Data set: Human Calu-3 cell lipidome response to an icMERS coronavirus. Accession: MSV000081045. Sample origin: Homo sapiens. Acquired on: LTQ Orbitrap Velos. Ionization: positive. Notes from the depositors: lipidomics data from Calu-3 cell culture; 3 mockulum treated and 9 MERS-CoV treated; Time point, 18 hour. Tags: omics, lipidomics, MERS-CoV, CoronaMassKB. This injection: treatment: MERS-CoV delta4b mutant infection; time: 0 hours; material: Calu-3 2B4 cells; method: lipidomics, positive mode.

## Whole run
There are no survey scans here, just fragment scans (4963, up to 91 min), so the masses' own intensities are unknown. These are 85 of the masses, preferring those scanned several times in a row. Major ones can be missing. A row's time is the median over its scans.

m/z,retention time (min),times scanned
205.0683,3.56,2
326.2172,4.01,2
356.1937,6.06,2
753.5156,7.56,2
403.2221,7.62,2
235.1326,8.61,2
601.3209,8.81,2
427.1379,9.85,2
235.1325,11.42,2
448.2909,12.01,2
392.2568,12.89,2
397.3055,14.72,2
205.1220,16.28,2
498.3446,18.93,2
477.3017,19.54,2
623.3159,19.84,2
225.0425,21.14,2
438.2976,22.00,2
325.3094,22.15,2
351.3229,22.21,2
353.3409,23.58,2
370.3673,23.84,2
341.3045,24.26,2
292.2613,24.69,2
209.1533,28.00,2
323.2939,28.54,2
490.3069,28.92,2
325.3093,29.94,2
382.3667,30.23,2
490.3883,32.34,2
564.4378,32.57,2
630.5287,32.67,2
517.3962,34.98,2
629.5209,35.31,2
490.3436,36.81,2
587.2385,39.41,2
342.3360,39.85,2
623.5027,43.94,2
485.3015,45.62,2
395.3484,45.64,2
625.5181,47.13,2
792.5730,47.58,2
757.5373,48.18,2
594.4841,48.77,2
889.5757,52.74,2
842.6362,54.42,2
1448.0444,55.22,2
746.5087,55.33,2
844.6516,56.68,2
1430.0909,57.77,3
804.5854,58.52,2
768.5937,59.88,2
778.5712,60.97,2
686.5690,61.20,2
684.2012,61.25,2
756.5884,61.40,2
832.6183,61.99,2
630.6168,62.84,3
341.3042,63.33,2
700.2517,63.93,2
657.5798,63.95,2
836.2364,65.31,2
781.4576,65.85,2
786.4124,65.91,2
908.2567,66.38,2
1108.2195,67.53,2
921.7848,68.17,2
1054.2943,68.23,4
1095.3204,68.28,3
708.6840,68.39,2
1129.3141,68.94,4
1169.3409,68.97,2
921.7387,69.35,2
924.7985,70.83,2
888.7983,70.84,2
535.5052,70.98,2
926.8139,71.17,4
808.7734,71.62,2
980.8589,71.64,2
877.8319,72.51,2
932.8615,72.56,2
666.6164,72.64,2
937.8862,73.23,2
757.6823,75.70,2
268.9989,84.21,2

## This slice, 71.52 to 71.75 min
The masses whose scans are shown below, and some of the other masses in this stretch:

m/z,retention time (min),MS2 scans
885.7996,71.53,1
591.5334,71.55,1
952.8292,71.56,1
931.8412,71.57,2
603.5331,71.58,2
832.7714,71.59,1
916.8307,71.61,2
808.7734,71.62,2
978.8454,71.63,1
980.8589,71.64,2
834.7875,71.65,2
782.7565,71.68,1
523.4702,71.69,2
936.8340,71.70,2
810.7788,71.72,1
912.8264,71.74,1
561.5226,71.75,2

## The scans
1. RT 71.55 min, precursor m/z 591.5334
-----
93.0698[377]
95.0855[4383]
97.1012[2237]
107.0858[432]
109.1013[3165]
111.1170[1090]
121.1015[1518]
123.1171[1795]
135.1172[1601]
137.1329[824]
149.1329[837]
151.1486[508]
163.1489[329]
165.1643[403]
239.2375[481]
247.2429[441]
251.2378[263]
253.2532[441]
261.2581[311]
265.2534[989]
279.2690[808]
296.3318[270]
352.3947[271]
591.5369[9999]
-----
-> Ion formula C38H71O4+; adduct and structure open. (p = 1.00). Class: Glycerolipids.
Peaks:
  93.0698 = C7H9+
  95.0855 = C7H11+
  97.1012 = C7H13+
  107.0858 = C8H11+
  109.1013 = C8H13+
  111.1170 = C8H15+
  121.1015 = C9H13+
  123.1171 = C9H15+
  135.1172 = C10H15+
  137.1329 = C10H17+
  149.1329 = C11H17+
  151.1486 = C11H19+
  163.1489 = C12H19+
  165.1643 = C12H21+
  239.2375 = C16H31O+
  247.2429 = C18H31+
  251.2378 = C17H31O+
  253.2532 = C17H33O+
  261.2581 = C19H33+
  265.2534 = C18H33O+
  279.2690 = C19H35O+
  591.5369 = C38H71O4+ (precursor)

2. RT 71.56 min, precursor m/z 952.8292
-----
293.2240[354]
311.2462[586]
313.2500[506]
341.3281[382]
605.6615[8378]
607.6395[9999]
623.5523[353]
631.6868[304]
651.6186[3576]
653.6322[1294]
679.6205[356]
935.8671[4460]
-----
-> Tentative composition C61H110NO6+. (p = 0.79).
Peaks:
  605.6615 = C42H85O+
  607.6395 = C41H83O2+

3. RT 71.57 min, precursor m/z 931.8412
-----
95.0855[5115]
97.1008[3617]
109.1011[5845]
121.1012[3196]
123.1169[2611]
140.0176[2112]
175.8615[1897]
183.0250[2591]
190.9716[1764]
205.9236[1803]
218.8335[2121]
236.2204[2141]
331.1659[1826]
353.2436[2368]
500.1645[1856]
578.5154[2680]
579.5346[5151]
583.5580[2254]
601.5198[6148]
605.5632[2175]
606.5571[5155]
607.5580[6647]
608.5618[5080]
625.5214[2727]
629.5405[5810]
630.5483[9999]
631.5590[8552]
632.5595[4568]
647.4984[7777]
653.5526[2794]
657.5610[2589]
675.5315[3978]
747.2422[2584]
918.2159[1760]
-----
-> Tentative composition C58H111N2O6+. Another ion of the same compound would help confirm this. (p = 0.85).
Peaks:
  95.0855 = C7H11+
  97.1008 = C7H13+
  109.1011 = C8H13+
  121.1012 = C9H13+
  123.1169 = C9H15+
  353.2436 = C19H33N2O4+
  578.5154 = C36H68NO4+
  579.5346 = C37H71O4+
  583.5580 = C39H71N2O+
  601.5198 = C39H69O4+
  605.5632 = C38H73N2O3+
  608.5618 = C38H74NO4+
  629.5405 = C40H71NO4+•
  630.5483 = C40H72NO4+
  632.5595 = C40H74NO4+

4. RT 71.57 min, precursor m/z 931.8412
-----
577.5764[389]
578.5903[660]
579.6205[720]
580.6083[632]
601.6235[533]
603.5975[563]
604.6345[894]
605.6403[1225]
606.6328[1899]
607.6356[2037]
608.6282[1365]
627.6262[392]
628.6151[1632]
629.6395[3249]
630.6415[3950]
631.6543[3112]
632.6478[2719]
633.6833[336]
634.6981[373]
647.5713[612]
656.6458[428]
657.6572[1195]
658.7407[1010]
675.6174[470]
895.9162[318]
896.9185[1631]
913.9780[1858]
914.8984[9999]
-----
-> Tentative composition C58H111N2O6+. Another ion of the same compound would help confirm this.

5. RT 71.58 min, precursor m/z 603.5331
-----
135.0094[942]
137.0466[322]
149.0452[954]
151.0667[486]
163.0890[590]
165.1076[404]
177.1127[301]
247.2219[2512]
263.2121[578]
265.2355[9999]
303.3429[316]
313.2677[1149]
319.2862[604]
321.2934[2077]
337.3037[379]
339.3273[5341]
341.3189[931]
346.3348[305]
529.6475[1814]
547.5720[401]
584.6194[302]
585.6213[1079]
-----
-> Tentative composition C39H71O4+. A better scan would help confirm this. Some main peaks are unassigned, so the spectrum may be mixed.

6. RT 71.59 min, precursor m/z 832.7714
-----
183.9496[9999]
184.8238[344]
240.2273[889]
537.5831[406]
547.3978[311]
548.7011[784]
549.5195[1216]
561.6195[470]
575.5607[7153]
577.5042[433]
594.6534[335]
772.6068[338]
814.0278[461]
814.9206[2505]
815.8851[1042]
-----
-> Tentative composition C53H102NO5+. A better scan would help confirm this.

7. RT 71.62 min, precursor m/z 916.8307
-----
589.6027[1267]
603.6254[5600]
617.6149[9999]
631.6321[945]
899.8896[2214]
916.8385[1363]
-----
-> Ion formula C58H110NO6+; adduct and structure open. A better scan would help confirm this.

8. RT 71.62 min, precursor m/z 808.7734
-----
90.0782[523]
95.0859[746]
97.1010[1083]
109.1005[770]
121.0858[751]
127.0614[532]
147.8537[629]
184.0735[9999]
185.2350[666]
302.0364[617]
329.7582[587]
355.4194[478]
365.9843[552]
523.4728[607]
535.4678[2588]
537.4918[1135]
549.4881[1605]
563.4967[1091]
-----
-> By mass alone: 121.0858 C5H13O3+, 97.1010 C7H13+, 95.0859 C7H11+. No formula scored well. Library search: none.

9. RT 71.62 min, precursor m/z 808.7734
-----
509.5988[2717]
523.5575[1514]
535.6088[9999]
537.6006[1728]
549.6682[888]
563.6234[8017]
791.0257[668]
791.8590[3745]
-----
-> Tentative composition C51H102NO5+. A better scan would help confirm this.

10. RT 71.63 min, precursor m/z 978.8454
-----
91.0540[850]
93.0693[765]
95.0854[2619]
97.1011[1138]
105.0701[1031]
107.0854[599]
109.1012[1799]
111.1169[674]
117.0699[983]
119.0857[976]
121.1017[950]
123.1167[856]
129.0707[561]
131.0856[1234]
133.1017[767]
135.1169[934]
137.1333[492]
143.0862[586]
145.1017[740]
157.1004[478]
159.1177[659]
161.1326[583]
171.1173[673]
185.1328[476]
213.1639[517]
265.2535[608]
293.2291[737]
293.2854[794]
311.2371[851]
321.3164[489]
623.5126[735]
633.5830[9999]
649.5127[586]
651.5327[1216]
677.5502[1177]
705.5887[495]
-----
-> [M+NH4]+ of TG 60:7, C63H108O6 (rule-based lipid annotation). Only the total of carbons and double bonds is known.
Peaks:
  91.0540 = C7H7+
  93.0693 = C7H9+
  95.0854 = C7H11+
  97.1011 = C7H13+
  105.0701 = C8H9+
  107.0854 = C8H11+
  109.1012 = C8H13+
  111.1169 = C8H15+
  117.0699 = C9H9+
  119.0857 = C9H11+
  121.1017 = C9H13+
  123.1167 = C9H15+
  129.0707 = C10H9+
  131.0856 = C10H11+
  133.1017 = C10H13+
  135.1169 = C10H15+
  137.1333 = C10H17+
  143.0862 = C11H11+
  145.1017 = C11H13+
  159.1177 = C12H15+
  161.1326 = C12H17+
  171.1173 = C13H15+
  185.1328 = C14H17+
  213.1639 = C16H21+
  265.2535 = C18H33O+
  293.2854 = C20H37O+
  311.2371 = C22H31O+
  321.3164 = C22H41O+
  633.5830 = C41H77O4+
  651.5327 = C43H71O4+
  677.5502 = C45H73O4+

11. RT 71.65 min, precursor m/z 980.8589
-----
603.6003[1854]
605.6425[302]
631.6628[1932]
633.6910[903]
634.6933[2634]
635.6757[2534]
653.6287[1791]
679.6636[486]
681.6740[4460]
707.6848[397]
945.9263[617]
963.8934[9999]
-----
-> Ion formula C63H114NO6+; adduct and structure open. A better scan would help confirm this.

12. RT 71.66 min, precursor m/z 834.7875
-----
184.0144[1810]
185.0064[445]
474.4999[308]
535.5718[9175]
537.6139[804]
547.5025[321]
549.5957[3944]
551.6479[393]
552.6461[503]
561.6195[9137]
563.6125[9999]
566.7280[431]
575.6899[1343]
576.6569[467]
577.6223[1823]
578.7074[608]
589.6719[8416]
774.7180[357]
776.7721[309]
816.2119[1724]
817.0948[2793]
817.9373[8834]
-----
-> Tentative composition C53H104NO5+. (p = 0.78).
Peaks:
  549.5957 = C38H77O+
  563.6125 = C39H79O+

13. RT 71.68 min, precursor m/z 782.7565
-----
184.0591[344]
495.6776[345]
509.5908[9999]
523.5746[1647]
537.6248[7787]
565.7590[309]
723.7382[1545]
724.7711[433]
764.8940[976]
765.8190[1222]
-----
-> Ion formula C49H100NO5+; adduct and structure open. A better scan would help confirm this.

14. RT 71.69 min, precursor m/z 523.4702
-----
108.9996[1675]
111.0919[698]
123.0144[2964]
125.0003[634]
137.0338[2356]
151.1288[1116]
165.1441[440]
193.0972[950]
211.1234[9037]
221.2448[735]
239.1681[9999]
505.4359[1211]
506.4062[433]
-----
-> Ion formula C33H63O4+; adduct and structure open. A better scan would help confirm this. Some main peaks are unassigned, so the spectrum may be mixed.

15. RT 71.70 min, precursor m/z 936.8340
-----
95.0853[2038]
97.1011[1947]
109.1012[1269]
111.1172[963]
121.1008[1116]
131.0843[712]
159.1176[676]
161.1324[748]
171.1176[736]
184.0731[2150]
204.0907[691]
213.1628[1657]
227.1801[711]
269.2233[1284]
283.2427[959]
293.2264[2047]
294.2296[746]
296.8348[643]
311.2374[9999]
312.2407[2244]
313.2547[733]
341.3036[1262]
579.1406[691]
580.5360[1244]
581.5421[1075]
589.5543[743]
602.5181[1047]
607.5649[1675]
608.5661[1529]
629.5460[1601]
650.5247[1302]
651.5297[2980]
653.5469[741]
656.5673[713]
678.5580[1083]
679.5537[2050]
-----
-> Tentative composition C61H110NO5+. A better scan would help confirm this. (p = 0.72).
Peaks:
  95.0853 = C7H11+
  97.1011 = C7H13+
  109.1012 = C8H13+
  111.1172 = C8H15+
  121.1008 = C9H13+
  159.1176 = C12H15+
  161.1324 = C12H17+
  171.1176 = C13H15+
  227.1801 = C17H23+
  283.2427 = C21H31+
  293.2264 = C22H29+
  311.2374 = C22H31O+
  589.5543 = C39H73O3+
  607.5649 = C39H75O4+
  650.5247 = C43H70O4+•
  678.5580 = C45H74O4+•
  679.5537 = C44H73NO4+•

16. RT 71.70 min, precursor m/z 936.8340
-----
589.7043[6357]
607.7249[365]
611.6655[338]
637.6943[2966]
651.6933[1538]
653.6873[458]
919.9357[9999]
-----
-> Tentative composition C61H110NO5+. A better scan would help confirm this.

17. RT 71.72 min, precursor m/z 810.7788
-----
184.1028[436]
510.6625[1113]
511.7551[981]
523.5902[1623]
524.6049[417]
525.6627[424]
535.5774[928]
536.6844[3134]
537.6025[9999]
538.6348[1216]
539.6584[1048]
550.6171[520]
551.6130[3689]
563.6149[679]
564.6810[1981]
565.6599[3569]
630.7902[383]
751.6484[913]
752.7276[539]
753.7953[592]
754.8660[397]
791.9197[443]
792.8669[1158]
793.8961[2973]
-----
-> Tentative composition C51H102NO5+. The selected precursor is its M+2 isotope peak.

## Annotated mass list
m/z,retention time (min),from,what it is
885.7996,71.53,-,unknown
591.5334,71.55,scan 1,C38H71O4+
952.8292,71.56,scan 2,tentatively C61H110NO6+
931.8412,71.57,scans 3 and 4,tentatively C58H111N2O6+
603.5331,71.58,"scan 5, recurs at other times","tentatively C39H71O4+ (the spectrum may be mixed) (perhaps background, or a peak's tail)"
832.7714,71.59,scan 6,tentatively C53H102NO5+
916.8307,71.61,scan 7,probably C58H110NO6+
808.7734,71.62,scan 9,tentatively C51H102NO5+
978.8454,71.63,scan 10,"TG 60:7, C63H108O6 [M+NH4]+"
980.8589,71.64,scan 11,probably C63H114NO6+
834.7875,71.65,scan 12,tentatively C53H104NO5+
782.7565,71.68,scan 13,probably C49H100NO5+
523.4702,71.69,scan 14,probably C33H63O4+ (the spectrum may be mixed)
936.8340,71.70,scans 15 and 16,tentatively C61H110NO5+
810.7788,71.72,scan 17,perhaps an isotope peak of C51H102NO5+
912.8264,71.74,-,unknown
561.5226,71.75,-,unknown